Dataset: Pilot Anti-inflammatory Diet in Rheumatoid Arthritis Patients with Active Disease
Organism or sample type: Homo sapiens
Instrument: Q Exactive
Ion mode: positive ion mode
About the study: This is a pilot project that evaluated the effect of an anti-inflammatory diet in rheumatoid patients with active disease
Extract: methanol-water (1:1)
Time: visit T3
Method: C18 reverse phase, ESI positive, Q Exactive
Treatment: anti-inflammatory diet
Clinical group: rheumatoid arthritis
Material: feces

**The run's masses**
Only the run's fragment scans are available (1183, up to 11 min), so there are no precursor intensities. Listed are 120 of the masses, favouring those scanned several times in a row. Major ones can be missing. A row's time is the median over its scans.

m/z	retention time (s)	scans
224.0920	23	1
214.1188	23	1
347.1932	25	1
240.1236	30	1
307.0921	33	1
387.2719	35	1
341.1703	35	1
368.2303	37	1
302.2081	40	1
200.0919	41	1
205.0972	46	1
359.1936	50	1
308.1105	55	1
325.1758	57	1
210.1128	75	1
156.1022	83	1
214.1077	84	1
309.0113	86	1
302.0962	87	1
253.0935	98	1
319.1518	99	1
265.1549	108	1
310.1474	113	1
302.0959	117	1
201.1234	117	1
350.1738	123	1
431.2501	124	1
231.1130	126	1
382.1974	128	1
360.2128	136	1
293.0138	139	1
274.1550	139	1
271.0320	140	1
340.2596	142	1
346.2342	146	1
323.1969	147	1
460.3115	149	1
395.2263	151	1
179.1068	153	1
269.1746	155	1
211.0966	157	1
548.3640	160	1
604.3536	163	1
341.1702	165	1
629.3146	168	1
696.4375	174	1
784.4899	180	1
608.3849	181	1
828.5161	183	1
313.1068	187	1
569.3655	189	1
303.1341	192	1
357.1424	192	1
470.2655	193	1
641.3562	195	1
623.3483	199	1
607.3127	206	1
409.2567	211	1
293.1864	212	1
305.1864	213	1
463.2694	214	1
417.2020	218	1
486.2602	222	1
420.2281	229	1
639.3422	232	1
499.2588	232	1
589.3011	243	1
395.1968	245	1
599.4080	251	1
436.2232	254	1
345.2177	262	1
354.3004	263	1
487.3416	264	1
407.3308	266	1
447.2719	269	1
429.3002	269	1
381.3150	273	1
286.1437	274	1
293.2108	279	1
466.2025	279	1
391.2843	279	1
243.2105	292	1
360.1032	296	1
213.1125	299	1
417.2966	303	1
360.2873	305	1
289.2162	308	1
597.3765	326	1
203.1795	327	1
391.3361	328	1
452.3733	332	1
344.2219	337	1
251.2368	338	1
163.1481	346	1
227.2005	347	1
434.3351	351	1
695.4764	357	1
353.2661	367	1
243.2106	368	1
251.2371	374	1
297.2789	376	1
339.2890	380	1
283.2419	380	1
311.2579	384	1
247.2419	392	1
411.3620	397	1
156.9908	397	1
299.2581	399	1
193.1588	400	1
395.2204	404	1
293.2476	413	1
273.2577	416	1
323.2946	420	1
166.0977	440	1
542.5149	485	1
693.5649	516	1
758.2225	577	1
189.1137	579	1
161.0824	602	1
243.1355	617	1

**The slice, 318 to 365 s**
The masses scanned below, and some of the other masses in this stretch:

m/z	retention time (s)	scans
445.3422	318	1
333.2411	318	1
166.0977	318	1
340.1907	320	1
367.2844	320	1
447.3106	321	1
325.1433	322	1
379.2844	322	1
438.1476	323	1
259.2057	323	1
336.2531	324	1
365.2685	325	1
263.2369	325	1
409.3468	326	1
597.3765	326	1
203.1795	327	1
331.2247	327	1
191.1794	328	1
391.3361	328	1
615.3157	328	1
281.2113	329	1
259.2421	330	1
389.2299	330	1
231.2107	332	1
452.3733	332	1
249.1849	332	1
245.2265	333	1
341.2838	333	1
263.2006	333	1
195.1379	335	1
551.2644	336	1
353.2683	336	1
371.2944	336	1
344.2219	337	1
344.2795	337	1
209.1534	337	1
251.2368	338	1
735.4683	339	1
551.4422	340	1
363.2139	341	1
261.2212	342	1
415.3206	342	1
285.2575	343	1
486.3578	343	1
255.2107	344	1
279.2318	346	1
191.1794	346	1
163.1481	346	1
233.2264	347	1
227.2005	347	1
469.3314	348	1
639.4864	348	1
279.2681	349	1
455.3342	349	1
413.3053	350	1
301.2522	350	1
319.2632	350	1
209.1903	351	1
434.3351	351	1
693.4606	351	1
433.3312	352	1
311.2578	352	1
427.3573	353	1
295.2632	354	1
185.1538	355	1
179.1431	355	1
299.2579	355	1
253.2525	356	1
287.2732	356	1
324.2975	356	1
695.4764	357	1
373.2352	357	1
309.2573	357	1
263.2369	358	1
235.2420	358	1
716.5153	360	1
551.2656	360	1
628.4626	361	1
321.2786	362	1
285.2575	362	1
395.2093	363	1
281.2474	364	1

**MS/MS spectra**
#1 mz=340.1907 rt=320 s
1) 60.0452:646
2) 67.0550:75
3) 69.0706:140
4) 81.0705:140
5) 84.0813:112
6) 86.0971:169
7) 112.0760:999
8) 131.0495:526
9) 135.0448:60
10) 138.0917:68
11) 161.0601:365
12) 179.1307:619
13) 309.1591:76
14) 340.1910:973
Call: Composition C21H26NO3+; not identified further. Likely class: Benzodioxoles.
Peak formulas, by exact mass: 340.1910 = C21H26NO3+ (precursor) | 179.1307 = C11H17NO+• | 161.0601 = C10H9O2+ | 138.0917 = C8H12NO+ | 135.0448 = C8H7O2+ | 131.0495 = C9H7O+ | 112.0760 = C6H10NO+ | 86.0971 = C5H12N+ | 84.0813 = C5H10N+ | 81.0705 = C6H9+ | 69.0706 = C5H9+ | 67.0550 = C5H7+ | 60.0452 = C2H6NO+

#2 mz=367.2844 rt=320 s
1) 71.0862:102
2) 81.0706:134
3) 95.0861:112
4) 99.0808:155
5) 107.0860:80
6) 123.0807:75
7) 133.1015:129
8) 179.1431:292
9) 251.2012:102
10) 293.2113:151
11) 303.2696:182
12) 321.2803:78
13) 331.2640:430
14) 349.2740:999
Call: Likely formula C22H38O4 ([M+H]+, ion C22H39O4+).
Peak formulas, by exact mass: 349.2740 = C22H37O3+ (H2O lost) | 331.2640 = C22H35O2+ (2 H2O lost) | 321.2803 = C21H37O2+ (CH2O2 lost) | 303.2696 = C21H35O+ (CH2O2 + H2O lost) | 293.2113 = C18H29O3+ (C4H10O lost) | 251.2012 = C16H27O2+ | 179.1431 = C12H19O+ | 133.1015 = C10H13+ | 123.0807 = C8H11O+ | 107.0860 = C8H11+ | 99.0808 = C6H11O+ | 95.0861 = C7H11+ | 81.0706 = C6H9+ | 71.0862 = C5H11+

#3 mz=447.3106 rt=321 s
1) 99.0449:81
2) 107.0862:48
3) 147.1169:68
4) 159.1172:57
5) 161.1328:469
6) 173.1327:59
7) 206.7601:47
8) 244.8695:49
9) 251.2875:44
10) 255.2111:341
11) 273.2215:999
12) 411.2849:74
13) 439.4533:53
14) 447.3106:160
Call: Likely formula C27H42O5 ([M+H]+, ion C27H43O5+).
Peak formulas, by exact mass: 447.3106 = C27H43O5+ (precursor) | 273.2215 = C19H29O+ | 255.2111 = C19H27+ | 173.1327 = C13H17+ | 161.1328 = C12H17+ | 159.1172 = C12H15+ | 147.1169 = C11H15+ | 107.0862 = C8H11+ | 99.0449 = C5H7O2+

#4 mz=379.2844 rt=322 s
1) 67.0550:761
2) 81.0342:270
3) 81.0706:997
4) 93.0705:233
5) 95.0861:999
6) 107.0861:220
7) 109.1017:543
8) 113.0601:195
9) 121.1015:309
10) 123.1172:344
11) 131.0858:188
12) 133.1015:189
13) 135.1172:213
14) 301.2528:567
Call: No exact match. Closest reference: MG 18:3 ([M+H]+ 353.2686), shifted by +26.0157 (+C2H2). Likely C23H38O4, observed as [M+H]+. Suggests C2H2 more (two carbons and a double bond). The formula is firmer than the structure.
Peak formulas, by exact mass: 135.1172 = C10H15+ | 133.1015 = C10H13+ | 131.0858 = C10H11+ | 123.1172 = C9H15+ | 121.1015 = C9H13+ | 109.1017 = C8H13+ | 107.0861 = C8H11+ | 95.0861 = C7H11+ | 93.0705 = C7H9+ | 81.0706 = C6H9+ | 67.0550 = C5H7+

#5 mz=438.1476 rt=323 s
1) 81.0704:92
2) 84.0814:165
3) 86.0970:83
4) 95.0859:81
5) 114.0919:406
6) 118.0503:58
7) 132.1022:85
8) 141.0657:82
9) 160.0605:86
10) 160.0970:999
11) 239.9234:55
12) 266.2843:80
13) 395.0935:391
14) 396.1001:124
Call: Low-mass fragments fit 160.0970 C7H14NO3+, 141.0657 C6H9N2O2+, 132.1022 C6H14NO2+, 118.0503 C4H8NO3+, 114.0919 C6H12NO+, 95.0859 C7H11+, 86.0970 C5H12N+, 84.0814 C5H10N+, 81.0704 C6H9+. No formula scored well. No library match.

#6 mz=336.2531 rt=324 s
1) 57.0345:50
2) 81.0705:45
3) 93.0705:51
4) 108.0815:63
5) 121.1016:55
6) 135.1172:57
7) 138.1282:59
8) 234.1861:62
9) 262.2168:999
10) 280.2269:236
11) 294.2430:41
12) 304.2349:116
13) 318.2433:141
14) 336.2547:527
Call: Composition C20H34NO3+; not identified further.
Peak formulas, by exact mass: 336.2547 = C20H34NO3+ (precursor) | 318.2433 = C20H32NO2+ (H2O lost) | 294.2430 = C18H32NO2+ (C2H2O lost) | 280.2269 = C17H30NO2+ (C3H4O lost) | 262.2168 = C17H28NO+ (C3H6O2 lost) | 234.1861 = C15H24NO+ | 138.1282 = C9H16N+ | 135.1172 = C10H15+ | 121.1016 = C9H13+ | 108.0815 = C7H10N+ | 93.0705 = C7H9+ | 81.0705 = C6H9+ | 57.0345 = C3H5O+

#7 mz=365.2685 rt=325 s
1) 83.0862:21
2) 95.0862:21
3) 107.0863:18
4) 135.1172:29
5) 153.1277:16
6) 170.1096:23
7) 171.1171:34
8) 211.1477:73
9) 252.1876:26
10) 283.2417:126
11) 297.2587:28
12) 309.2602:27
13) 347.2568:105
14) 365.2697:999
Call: Composition C22H37O4+; not identified further.
Peak formulas, by exact mass: 365.2697 = C22H37O4+ (precursor) | 283.2417 = C21H31+ | 252.1876 = C19H24+• | 171.1171 = C13H15+ | 170.1096 = C13H14+• | 153.1277 = C10H17O+ | 135.1172 = C10H15+ | 107.0863 = C8H11+ | 95.0862 = C7H11+ | 83.0862 = C6H11+
Chance of each structure for C22H36O4 [M+H]+: CC(C)C1CCC2C3CCC4(O)CC(O)CCC4(C(=O)O)C3CCC12C: 8% | Bis-nor-chenodeoxycholic-acid, CC(C(=O)O)C1CCC2C3C(O)CC4CC(O)CCC4(C)C3CCC12C: 6% | Dinordeoxycholic acid, CC(C(=O)O)C1CCC2C3CCC4CC(O)CCC4(C)C3CC(O)C12C: 3% | none of these: 83%

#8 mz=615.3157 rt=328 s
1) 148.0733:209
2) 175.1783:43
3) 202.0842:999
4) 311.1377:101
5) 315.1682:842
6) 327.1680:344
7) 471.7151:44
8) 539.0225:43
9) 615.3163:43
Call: Likely formula C33H44N4O6 ([M+Na]+, ion C33H44N4NaO6+). Likely class: Tetrapyrroles and derivatives.
Peak formulas, by exact mass: 615.3163 = C33H44N4NaO6+ (precursor) | 311.1377 = C16H20N2NaO3+ | 202.0842 = C10H13NNaO2+ | 148.0733 = C7H11NNaO+
Chance of each structure for C33H44N4O6 [M+Na]+: C=CC1=C(C)C(Cc2[nH]c(CC3=C(CCC(=O)O)C(C)C(=CC4NC(=O)C(C)C4CC)N3)c(CCC(=O)O)c2C)NC1=O: 14% | none of these: 86%

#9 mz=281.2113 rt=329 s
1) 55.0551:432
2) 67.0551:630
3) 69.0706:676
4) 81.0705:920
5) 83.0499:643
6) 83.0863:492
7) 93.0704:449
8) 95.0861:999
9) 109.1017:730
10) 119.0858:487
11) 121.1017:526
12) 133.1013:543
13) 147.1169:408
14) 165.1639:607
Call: Composition C17H29O3+; not identified further.
Peak formulas, by exact mass: 165.1639 = C12H21+ | 147.1169 = C11H15+ | 133.1013 = C10H13+ | 121.1017 = C9H13+ | 119.0858 = C9H11+ | 109.1017 = C8H13+ | 95.0861 = C7H11+ | 93.0704 = C7H9+ | 83.0863 = C6H11+ | 83.0499 = C5H7O+ | 81.0705 = C6H9+ | 69.0706 = C5H9+ | 67.0551 = C5H7+ | 55.0551 = C4H7+

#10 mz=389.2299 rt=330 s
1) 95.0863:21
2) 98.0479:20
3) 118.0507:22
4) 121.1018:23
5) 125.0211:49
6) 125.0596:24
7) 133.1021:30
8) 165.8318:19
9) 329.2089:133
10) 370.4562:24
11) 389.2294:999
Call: Composition C21H34NaO5+; not identified further.
Peak formulas, by exact mass: 389.2294 = C21H34NaO5+ (precursor) | 329.2089 = C19H30NaO3+ (C2H4O2 lost) | 133.1021 = C10H13+ | 125.0596 = C7H9O2+ | 125.0211 = C4H6NaO3+ | 121.1018 = C9H13+ | 95.0863 = C7H11+

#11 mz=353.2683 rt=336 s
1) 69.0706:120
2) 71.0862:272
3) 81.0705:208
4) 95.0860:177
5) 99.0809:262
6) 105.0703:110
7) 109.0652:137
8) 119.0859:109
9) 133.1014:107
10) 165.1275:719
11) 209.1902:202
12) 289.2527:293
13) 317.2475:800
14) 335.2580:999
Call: Likely formula C21H36O4 ([M+H]+, ion C21H37O4+).
Peak formulas, by exact mass: 335.2580 = C21H35O3+ (H2O lost) | 317.2475 = C21H33O2+ (2 H2O lost) | 289.2527 = C20H33O+ (CH2O2 + H2O lost) | 209.1902 = C14H25O+ | 165.1275 = C11H17O+ | 133.1014 = C10H13+ | 119.0859 = C9H11+ | 109.0652 = C7H9O+ | 105.0703 = C8H9+ | 99.0809 = C6H11O+ | 95.0860 = C7H11+ | 81.0705 = C6H9+ | 71.0862 = C5H11+ | 69.0706 = C5H9+

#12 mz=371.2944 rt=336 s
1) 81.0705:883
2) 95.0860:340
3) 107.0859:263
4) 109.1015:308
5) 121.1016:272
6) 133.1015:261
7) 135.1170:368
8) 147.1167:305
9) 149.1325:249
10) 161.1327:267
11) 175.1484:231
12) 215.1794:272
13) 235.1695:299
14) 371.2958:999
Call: Composition C25H39O2+; not identified further. Likely class: Steroids and steroid derivatives.
Peak formulas, by exact mass: 371.2958 = C25H39O2+ (precursor) | 235.1695 = C15H23O2+ | 215.1794 = C16H23+ | 175.1484 = C13H19+ | 161.1327 = C12H17+ | 149.1325 = C11H17+ | 147.1167 = C11H15+ | 135.1170 = C10H15+ | 133.1015 = C10H13+ | 121.1016 = C9H13+ | 109.1015 = C8H13+ | 107.0859 = C8H11+ | 95.0860 = C7H11+ | 81.0705 = C6H9+

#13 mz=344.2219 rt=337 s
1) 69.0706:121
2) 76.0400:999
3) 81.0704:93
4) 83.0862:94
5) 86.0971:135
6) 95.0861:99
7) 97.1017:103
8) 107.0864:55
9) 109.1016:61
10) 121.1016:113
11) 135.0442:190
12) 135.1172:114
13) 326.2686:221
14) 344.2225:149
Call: Likely formula C21H29NO3 ([M+H]+, ion C21H30NO3+).
Peak formulas, by exact mass: 344.2225 = C21H30NO3+ (precursor) | 135.1172 = C10H15+ | 135.0442 = C8H7O2+ | 121.1016 = C9H13+ | 109.1016 = C8H13+ | 107.0864 = C8H11+ | 97.1017 = C7H13+ | 95.0861 = C7H11+ | 86.0971 = C5H12N+ | 83.0862 = C6H11+ | 81.0704 = C6H9+ | 76.0400 = C2H6NO2+ | 69.0706 = C5H9+

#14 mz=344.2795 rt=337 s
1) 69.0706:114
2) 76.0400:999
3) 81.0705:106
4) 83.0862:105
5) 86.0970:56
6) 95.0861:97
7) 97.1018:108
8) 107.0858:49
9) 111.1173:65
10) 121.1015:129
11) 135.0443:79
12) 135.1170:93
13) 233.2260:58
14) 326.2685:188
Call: Composition C19H38NO4+; not identified further. Likely class: Carboxylic acids and derivatives.
Peak formulas, by exact mass: 233.2260 = C17H29+ | 135.1170 = C10H15+ | 135.0443 = C8H7O2+ | 121.1015 = C9H13+ | 111.1173 = C8H15+ | 107.0858 = C8H11+ | 97.1018 = C7H13+ | 95.0861 = C7H11+ | 86.0970 = C5H12N+ | 83.0862 = C6H11+ | 81.0705 = C6H9+ | 76.0400 = C2H6NO2+ | 69.0706 = C5H9+

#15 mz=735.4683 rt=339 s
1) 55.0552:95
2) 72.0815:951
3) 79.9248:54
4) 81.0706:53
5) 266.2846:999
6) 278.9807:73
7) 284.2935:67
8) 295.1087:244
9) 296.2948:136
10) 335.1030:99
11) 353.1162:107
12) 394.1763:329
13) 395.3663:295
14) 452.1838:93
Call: Low-mass fragments fit 81.0706 C6H9+, 72.0815 C4H10N+. No formula scored well. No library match.

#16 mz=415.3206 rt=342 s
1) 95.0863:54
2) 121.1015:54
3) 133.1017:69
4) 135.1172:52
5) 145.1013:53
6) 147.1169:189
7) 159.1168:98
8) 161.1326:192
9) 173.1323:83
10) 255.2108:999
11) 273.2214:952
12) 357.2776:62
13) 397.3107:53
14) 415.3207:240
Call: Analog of Tigogenin (CC1CCC2(OC1)OC1CC3C4CCC5CC(O)CCC5(C)C4CCC3(C)C1C2C); mass difference -2.0157, -H2. Formula C27H42O3, [M+H]+. Suggests two fewer hydrogens (one more ring or double bond). The link is tentative.
Peak formulas, by exact mass: 415.3207 = C27H43O3+ (precursor) | 273.2214 = C19H29O+ | 255.2108 = C19H27+ | 173.1323 = C13H17+ | 161.1326 = C12H17+ | 159.1168 = C12H15+ | 147.1169 = C11H15+ | 145.1013 = C11H13+ | 135.1172 = C10H15+ | 133.1017 = C10H13+ | 121.1015 = C9H13+ | 95.0863 = C7H11+

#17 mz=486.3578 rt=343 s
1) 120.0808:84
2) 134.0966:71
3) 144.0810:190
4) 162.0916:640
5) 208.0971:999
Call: Best ion formula, uncertain: C30H48NO4+.
Peak formulas, by exact mass: 208.0971 = C11H14NO3+ | 162.0916 = C10H12NO+ | 144.0810 = C10H10N+ | 134.0966 = C9H12N+ | 120.0808 = C8H10N+

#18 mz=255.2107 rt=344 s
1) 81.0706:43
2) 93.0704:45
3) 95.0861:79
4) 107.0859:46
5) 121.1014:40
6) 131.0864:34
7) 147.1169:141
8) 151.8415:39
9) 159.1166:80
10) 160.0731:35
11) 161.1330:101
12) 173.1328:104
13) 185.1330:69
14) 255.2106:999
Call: Composition C19H27+; not identified further. Likely class: Steroids and steroid derivatives. Possibly formed in the source.
Peak formulas, by exact mass: 255.2106 = C19H27+ (precursor) | 185.1330 = C14H17+ (C5H10 lost) | 173.1328 = C13H17+ (C6H10 lost) | 161.1330 = C12H17+ (C7H10 lost) | 159.1166 = C12H15+ (C7H12 lost) | 147.1169 = C11H15+ | 131.0864 = C10H11+ | 121.1014 = C9H13+ | 107.0859 = C8H11+ | 95.0861 = C7H11+ | 93.0704 = C7H9+ | 81.0706 = C6H9+

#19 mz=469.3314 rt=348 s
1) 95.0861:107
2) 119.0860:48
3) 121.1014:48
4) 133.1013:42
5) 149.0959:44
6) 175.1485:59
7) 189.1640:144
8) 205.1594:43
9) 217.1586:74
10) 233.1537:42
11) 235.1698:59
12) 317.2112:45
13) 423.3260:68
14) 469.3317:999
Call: Composition C30H45O4+; not identified further. Likely class: Prenol lipids.
Peak formulas, by exact mass: 469.3317 = C30H45O4+ (precursor) | 423.3260 = C29H43O2+ (CH2O2 lost) | 317.2112 = C20H29O3+ | 235.1698 = C15H23O2+ | 233.1537 = C15H21O2+ | 217.1586 = C15H21O+ | 205.1594 = C14H21O+ | 189.1640 = C14H21+ | 175.1485 = C13H19+ | 149.0959 = C10H13O+ | 133.1013 = C10H13+ | 121.1014 = C9H13+ | 119.0860 = C9H11+ | 95.0861 = C7H11+

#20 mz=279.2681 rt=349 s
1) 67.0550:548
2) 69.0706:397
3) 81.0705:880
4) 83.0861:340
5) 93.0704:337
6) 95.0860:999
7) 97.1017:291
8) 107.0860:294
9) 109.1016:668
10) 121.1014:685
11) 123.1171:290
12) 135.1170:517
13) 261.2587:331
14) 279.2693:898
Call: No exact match. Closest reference: FA 18:1 ([M+H-H2O]+ 265.2526), shifted by +14.0157 (+CH2). That gives C19H35O+. Suggests one more CH2 (methylated form or homolog).
Peak formulas, by exact mass: 279.2693 = C19H35O+ (precursor) | 261.2587 = C19H33+ (H2O lost) | 135.1170 = C10H15+ | 123.1171 = C9H15+ | 121.1014 = C9H13+ | 109.1016 = C8H13+ | 107.0860 = C8H11+ | 97.1017 = C7H13+ | 95.0860 = C7H11+ | 93.0704 = C7H9+ | 83.0861 = C6H11+ | 81.0705 = C6H9+ | 69.0706 = C5H9+ | 67.0550 = C5H7+

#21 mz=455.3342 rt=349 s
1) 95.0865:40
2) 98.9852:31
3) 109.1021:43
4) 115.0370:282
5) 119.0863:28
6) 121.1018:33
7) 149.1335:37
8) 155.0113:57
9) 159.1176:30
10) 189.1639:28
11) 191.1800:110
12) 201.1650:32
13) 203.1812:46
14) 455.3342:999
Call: Likely formula C24H48O6 ([M+Na]+, ion C24H48NaO6+). A better scan would help confirm this.
Peak formulas, by exact mass: 455.3342 = C24H48NaO6+ (precursor) | 201.1650 = C15H21+ | 191.1800 = C14H23+ | 189.1639 = C14H21+ | 159.1176 = C12H15+ | 149.1335 = C11H17+ | 121.1018 = C9H13+ | 119.0863 = C9H11+ | 115.0370 = C3H8NaO3+ | 109.1021 = C8H13+ | 95.0865 = C7H11+

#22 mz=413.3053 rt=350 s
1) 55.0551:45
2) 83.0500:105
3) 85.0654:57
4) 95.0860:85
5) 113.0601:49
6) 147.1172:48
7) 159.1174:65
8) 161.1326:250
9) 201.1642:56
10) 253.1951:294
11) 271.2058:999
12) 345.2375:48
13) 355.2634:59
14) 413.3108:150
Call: Composition C27H41O3+; not identified further.
Peak formulas, by exact mass: 413.3108 = C27H41O3+ (precursor) | 355.2634 = C24H35O2+ (C3H6O lost) | 271.2058 = C19H27O+ | 253.1951 = C19H25+ | 201.1642 = C15H21+ | 161.1326 = C12H17+ | 159.1174 = C12H15+ | 147.1172 = C11H15+ | 113.0601 = C6H9O2+ | 95.0860 = C7H11+ | 85.0654 = C5H9O+ | 83.0500 = C5H7O+ | 55.0551 = C4H7+
Chance of each structure for C27H40O3 [M+H]+: C=C1CCC2(OC1)OC1CC3C4CC=C5CCCC(O)C5(C)C4CCC3(C)C1C2C: 7% | C=C1CCC2(OC1)OC1CC3C4CCC5CC(=O)CCC5(C)C4CCC3(C)C1C2C (in silico): 6% | C=C1CCC2(OC1)OC1CC3C4CC(=O)C5CCCCC5(C)C4CCC3(C)C1C2C: 3% | none of these: 84%

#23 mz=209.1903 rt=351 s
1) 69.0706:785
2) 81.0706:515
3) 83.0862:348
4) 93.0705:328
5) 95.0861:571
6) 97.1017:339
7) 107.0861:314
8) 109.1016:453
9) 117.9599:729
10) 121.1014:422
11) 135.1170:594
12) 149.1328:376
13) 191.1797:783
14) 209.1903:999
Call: Likely formula C14H26O2 ([M+H-H2O]+, ion C14H25O+).
Peak formulas, by exact mass: 209.1903 = C14H25O+ (precursor) | 191.1797 = C14H23+ (H2O lost) | 149.1328 = C11H17+ (C3H8O lost) | 135.1170 = C10H15+ (C4H10O lost) | 121.1014 = C9H13+ (C5H12O lost) | 109.1016 = C8H13+ | 107.0861 = C8H11+ | 97.1017 = C7H13+ | 95.0861 = C7H11+ | 93.0705 = C7H9+ | 83.0862 = C6H11+ | 81.0706 = C6H9+ | 69.0706 = C5H9+

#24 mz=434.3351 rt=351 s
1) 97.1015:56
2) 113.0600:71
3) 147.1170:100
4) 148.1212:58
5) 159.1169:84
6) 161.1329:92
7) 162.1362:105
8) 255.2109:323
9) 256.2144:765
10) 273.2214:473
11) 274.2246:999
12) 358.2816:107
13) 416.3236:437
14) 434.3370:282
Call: Best ion formula, uncertain: C27H45O4+. What was isolated is the M+1 isotope of that ion.

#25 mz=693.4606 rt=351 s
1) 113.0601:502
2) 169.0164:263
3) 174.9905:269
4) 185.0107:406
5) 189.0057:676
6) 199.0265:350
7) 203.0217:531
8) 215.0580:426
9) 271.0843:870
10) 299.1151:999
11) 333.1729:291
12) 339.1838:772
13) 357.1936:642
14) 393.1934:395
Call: Low-mass fragments fit 113.0601 C6H9O2+. Formula candidates: C38H66N2O7P+, score 0.19. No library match.

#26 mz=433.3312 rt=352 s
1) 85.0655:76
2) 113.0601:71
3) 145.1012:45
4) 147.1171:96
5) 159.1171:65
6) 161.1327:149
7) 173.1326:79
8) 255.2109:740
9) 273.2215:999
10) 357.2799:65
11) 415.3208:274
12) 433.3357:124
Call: [M+H]+ of C27H44O4; a weak lead is Barbourgenin, CC1C2C(CC3C4CCC5CC(O)CCC5(C)C4CCC32C)OC12CCC(CO)CO2 or something close to it.
Peak formulas, by exact mass: 433.3357 = C27H45O4+ (precursor) | 415.3208 = C27H43O3+ (H2O lost) | 357.2799 = C24H37O2+ (C3H8O2 lost) | 273.2215 = C19H29O+ | 255.2109 = C19H27+ | 173.1326 = C13H17+ | 161.1327 = C12H17+ | 159.1171 = C12H15+ | 147.1171 = C11H15+ | 145.1012 = C11H13+ | 113.0601 = C6H9O2+ | 85.0655 = C5H9O+
Chance of each structure for C27H44O4 [M+H]+: Barbourgenin, CC1C2C(CC3C4CCC5CC(O)CCC5(C)C4CCC32C)OC12CCC(CO)CO2: 5% | CC1C2C(CC3C4CCC5CC(O)CCC5(C)C4CCC32C)OC12CCC(C)(O)CO2: 5% | CC1COC2(OC3CC4C5CCC6CC(O)CCC6(C)C5CCC4(C)C3C2C)C(O)C1: 4% | CC1COC(C2(O)OC3CC4C5CCC6CC(O)CCC6(C)C5CCC4(C)C3C2C)C1: 3% | none of these: 83%

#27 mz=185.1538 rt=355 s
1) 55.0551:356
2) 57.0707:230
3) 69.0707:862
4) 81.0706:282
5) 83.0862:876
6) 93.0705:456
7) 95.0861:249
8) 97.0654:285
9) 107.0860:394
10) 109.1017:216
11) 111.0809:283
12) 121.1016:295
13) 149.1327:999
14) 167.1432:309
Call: Likely delta-Undecalactone, CCCCCCC1CCCC(=O)O1 or a close isomer (C11H20O2, [M+H]+).
Peak formulas, by exact mass: 167.1432 = C11H19O+ (H2O lost) | 149.1327 = C11H17+ (2 H2O lost) | 121.1016 = C9H13+ | 111.0809 = C7H11O+ (C4H10O lost) | 109.1017 = C8H13+ (C3H8O2 lost) | 107.0860 = C8H11+ | 97.0654 = C6H9O+ (C5H12O lost) | 95.0861 = C7H11+ (C4H10O2 lost) | 93.0705 = C7H9+ | 83.0862 = C6H11+ | 81.0706 = C6H9+ | 69.0707 = C5H9+ | 57.0707 = C4H9+ | 55.0551 = C4H7+
Chance of each structure: delta-Undecalactone, CCCCCCC1CCCC(=O)O1 as [M+H]+: 18% | 11-hydroxyundecanoic acid, O=C(O)CCCCCCCCCCO as [M+H-H2O]+: 6% | CCCCCCC1(C)CCC(=O)O1 as [M+H]+: 4% | none of these: 72%

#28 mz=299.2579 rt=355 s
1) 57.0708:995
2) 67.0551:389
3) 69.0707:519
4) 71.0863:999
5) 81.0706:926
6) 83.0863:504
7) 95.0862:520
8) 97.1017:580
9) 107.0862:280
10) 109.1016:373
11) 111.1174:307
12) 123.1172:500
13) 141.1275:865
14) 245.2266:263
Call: Likely formula C18H34O3 ([M+H]+, ion C18H35O3+). Likely class: Fatty Acyls.
Peak formulas, by exact mass: 245.2266 = C18H29+ (3 H2O lost) | 141.1275 = C9H17O+ | 123.1172 = C9H15+ | 111.1174 = C8H15+ | 109.1016 = C8H13+ | 107.0862 = C8H11+ | 97.1017 = C7H13+ | 95.0862 = C7H11+ | 83.0863 = C6H11+ | 81.0706 = C6H9+ | 71.0863 = C5H11+ | 69.0707 = C5H9+ | 67.0551 = C5H7+ | 57.0708 = C4H9+

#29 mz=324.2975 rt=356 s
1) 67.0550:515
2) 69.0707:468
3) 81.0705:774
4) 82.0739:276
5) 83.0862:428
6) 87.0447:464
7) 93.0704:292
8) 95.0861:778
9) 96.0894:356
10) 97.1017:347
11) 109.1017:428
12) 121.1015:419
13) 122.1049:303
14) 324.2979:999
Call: Best ion formula, uncertain: C21H39O2+. What was isolated is the M+1 isotope of that ion.

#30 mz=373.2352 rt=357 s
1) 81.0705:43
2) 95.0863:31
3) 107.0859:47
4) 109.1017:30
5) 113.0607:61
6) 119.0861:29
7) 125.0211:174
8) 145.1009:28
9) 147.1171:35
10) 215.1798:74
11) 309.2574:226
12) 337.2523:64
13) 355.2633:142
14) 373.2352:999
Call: Best ion formula, uncertain: C21H34NaO4+. Likely class: Steroids and steroid derivatives. A better scan would help confirm this.
Peak formulas, by exact mass: 373.2352 = C21H34NaO4+ (precursor) | 215.1798 = C16H23+ | 147.1171 = C11H15+ | 145.1009 = C11H13+ | 125.0211 = C4H6NaO3+ | 119.0861 = C9H11+ | 113.0607 = C6H9O2+ | 109.1017 = C8H13+ | 107.0859 = C8H11+ | 95.0863 = C7H11+ | 81.0705 = C6H9+
Chance of each structure for C21H34O4 [M+Na]+: Tetrahydrocorticosterone, CC12CC(O)C3C(CCC4CC(O)CCC43C)C1CCC2C(=O)CO: 20% | none of these: 80%

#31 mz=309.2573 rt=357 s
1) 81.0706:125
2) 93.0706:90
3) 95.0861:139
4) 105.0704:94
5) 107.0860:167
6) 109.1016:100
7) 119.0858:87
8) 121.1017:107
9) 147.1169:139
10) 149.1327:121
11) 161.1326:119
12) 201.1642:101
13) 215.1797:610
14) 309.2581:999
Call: Best ion formula, uncertain: C23H33+.
Peak formulas, by exact mass: 309.2581 = C23H33+ (precursor) | 215.1797 = C16H23+ (C7H10 lost) | 201.1642 = C15H21+ | 161.1326 = C12H17+ | 149.1327 = C11H17+ | 147.1169 = C11H15+ | 121.1017 = C9H13+ | 119.0858 = C9H11+ | 109.1016 = C8H13+ | 107.0860 = C8H11+ | 105.0704 = C8H9+ | 95.0861 = C7H11+ | 93.0706 = C7H9+ | 81.0706 = C6H9+

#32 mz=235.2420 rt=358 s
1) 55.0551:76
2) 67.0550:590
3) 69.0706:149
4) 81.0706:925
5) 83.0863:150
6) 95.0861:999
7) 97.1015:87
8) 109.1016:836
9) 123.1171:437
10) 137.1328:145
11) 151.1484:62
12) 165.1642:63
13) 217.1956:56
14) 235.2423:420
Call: Composition C17H31+; not identified further.
Peak formulas, by exact mass: 235.2423 = C17H31+ (precursor) | 165.1642 = C12H21+ (C5H10 lost) | 151.1484 = C11H19+ (C6H12 lost) | 137.1328 = C10H17+ (C7H14 lost) | 123.1171 = C9H15+ | 109.1016 = C8H13+ | 97.1015 = C7H13+ | 95.0861 = C7H11+ | 83.0863 = C6H11+ | 81.0706 = C6H9+ | 69.0706 = C5H9+ | 67.0550 = C5H7+ | 55.0551 = C4H7+
Chance of each structure: heptadeca-8,10-dien-7-ol, CCCCCCC=CC=CC(O)CCCCCC as [M+H-H2O]+: 14% | heptadeca-9,11-dien-8-ol, CCCCCC=CC=CC(O)CCCCCCC as [M+H-H2O]+: 14% | heptadeca-7,9-dien-6-ol, CCCCCCCC=CC=CC(O)CCCCC as [M+H-H2O]+: 13% | 3Z,6Z,9Z-Heptadecatriene, CCC=CCC=CCC=CCCCCCCC as [M+H]+: 8% | none of these: 51%

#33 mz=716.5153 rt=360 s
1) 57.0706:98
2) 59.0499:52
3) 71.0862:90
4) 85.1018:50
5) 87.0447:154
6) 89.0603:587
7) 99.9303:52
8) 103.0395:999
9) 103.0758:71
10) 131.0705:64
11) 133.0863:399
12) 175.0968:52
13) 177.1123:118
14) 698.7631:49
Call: [M+NH4]+ of C35H70O13; a weak lead is CCCCCCCCCCCCCOCCOCCOCCOCCOCCOCCOCCOCCOCCOCCOCC(=O)O or something close to it. Likely class: Carboxylic acids and derivatives.
Peak formulas, by exact mass: 177.1123 = C8H17O4+ | 175.0968 = C8H15O4+ | 133.0863 = C6H13O3+ | 131.0705 = C6H11O3+ | 103.0758 = C5H11O2+ | 103.0395 = C4H7O3+ | 89.0603 = C4H9O2+ | 87.0447 = C4H7O2+ | 85.1018 = C6H13+ | 71.0862 = C5H11+ | 59.0499 = C3H7O+ | 57.0706 = C4H9+

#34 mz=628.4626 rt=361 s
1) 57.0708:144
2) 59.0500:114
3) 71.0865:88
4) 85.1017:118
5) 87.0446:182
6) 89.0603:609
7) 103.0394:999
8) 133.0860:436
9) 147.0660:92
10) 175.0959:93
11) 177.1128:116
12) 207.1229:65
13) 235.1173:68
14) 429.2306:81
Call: [M+NH4]+ of C31H62O11; a weak lead is CCCCCCCCCCCCCOCCOCCOCCOCCOCCOCCOCCOCCOCC(=O)O or something close to it. Likely class: Carboxylic acids and derivatives.
Peak formulas, by exact mass: 235.1173 = C10H19O6+ | 207.1229 = C9H19O5+ | 177.1128 = C8H17O4+ | 147.0660 = C6H11O4+ | 133.0860 = C6H13O3+ | 103.0394 = C4H7O3+ | 89.0603 = C4H9O2+ | 87.0446 = C4H7O2+ | 85.1017 = C6H13+ | 71.0865 = C5H11+ | 59.0500 = C3H7O+ | 57.0708 = C4H9+

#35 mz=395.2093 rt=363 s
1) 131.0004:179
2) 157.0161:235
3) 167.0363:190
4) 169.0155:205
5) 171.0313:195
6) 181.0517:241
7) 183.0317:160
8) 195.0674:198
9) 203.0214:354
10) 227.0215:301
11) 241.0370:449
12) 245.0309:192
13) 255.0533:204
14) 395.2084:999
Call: Reads as metal adduct ion.

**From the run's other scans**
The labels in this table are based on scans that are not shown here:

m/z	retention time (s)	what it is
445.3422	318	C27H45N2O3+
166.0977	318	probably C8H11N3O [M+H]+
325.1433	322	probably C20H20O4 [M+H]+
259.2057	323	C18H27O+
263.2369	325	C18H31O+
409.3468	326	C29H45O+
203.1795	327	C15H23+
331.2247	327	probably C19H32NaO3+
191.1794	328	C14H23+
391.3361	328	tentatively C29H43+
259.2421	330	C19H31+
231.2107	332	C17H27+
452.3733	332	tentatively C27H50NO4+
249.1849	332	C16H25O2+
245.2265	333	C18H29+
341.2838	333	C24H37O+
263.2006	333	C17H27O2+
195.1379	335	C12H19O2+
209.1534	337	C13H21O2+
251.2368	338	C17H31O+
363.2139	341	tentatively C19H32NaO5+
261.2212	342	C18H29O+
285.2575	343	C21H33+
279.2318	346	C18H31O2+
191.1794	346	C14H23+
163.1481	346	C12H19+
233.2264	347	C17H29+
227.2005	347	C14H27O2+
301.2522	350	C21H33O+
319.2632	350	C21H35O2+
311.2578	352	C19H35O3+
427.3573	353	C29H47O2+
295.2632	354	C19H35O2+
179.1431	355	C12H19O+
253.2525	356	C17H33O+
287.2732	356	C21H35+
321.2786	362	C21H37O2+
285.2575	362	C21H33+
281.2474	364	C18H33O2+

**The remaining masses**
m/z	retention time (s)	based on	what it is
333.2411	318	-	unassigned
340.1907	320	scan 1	C21H26NO3+
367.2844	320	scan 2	probably C22H38O4 [M+H]+
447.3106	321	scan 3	probably C27H42O5 [M+H]+
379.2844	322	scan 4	probably C23H38O4 [M+H]+
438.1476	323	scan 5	unassigned
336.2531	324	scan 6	C20H34NO3+
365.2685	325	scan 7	C22H37O4+
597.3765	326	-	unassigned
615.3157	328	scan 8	probably C33H44N4O6 [M+Na]+
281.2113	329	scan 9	C17H29O3+
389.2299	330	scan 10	C21H34NaO5+
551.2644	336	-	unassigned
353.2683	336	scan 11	probably C21H36O4 [M+H]+
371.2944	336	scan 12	C25H39O2+
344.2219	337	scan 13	probably C21H29NO3 [M+H]+
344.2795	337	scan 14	C19H38NO4+
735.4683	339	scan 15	unassigned
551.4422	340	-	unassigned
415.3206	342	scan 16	probably C27H42O3 [M+H]+
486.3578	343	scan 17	tentatively C30H48NO4+
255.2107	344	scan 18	C19H27+
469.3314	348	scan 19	C30H45O4+
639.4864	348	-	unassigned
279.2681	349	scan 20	C19H35O+
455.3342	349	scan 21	probably C24H48O6 [M+Na]+
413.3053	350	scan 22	C27H41O3+
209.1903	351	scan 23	probably C14H26O2 [M+H-H2O]+
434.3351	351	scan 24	perhaps an isotope peak of C27H45O4+
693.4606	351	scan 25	unassigned
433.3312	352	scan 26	tentatively Barbourgenin or an isomer, C27H44O4 [M+H]+
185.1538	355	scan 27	likely delta-Undecalactone or an isomer, C11H20O2 [M+H]+
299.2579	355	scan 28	probably C18H34O3 [M+H]+
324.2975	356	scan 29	perhaps an isotope peak of C21H39O2+
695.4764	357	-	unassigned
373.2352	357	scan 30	tentatively C21H34NaO4+
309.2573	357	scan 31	tentatively C23H33+
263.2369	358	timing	probably [M+H-2H2O]+ of the molecule that gives 299.2579 (C18H34O3)
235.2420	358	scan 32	C17H31+
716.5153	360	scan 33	tentatively CCCCCCCCCCCCCOCCOCCOCCOCCOCCOCCOCCOCCOCCOCCOCC(=O)O or an isomer, C35H70O13 [M+NH4]+, usually a lab contaminant
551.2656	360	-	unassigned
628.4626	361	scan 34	tentatively CCCCCCCCCCCCCOCCOCCOCCOCCOCCOCCOCCOCCOCC(=O)O or an isomer, C31H62O11 [M+NH4]+, usually a lab contaminant
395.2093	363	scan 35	probably a metal adduct ion

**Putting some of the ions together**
- At 355 s, 2 masses probably come from one molecule, C18H34O3: 299.2579 [M+H]+ and 263.2369 [M+H-2H2O]+.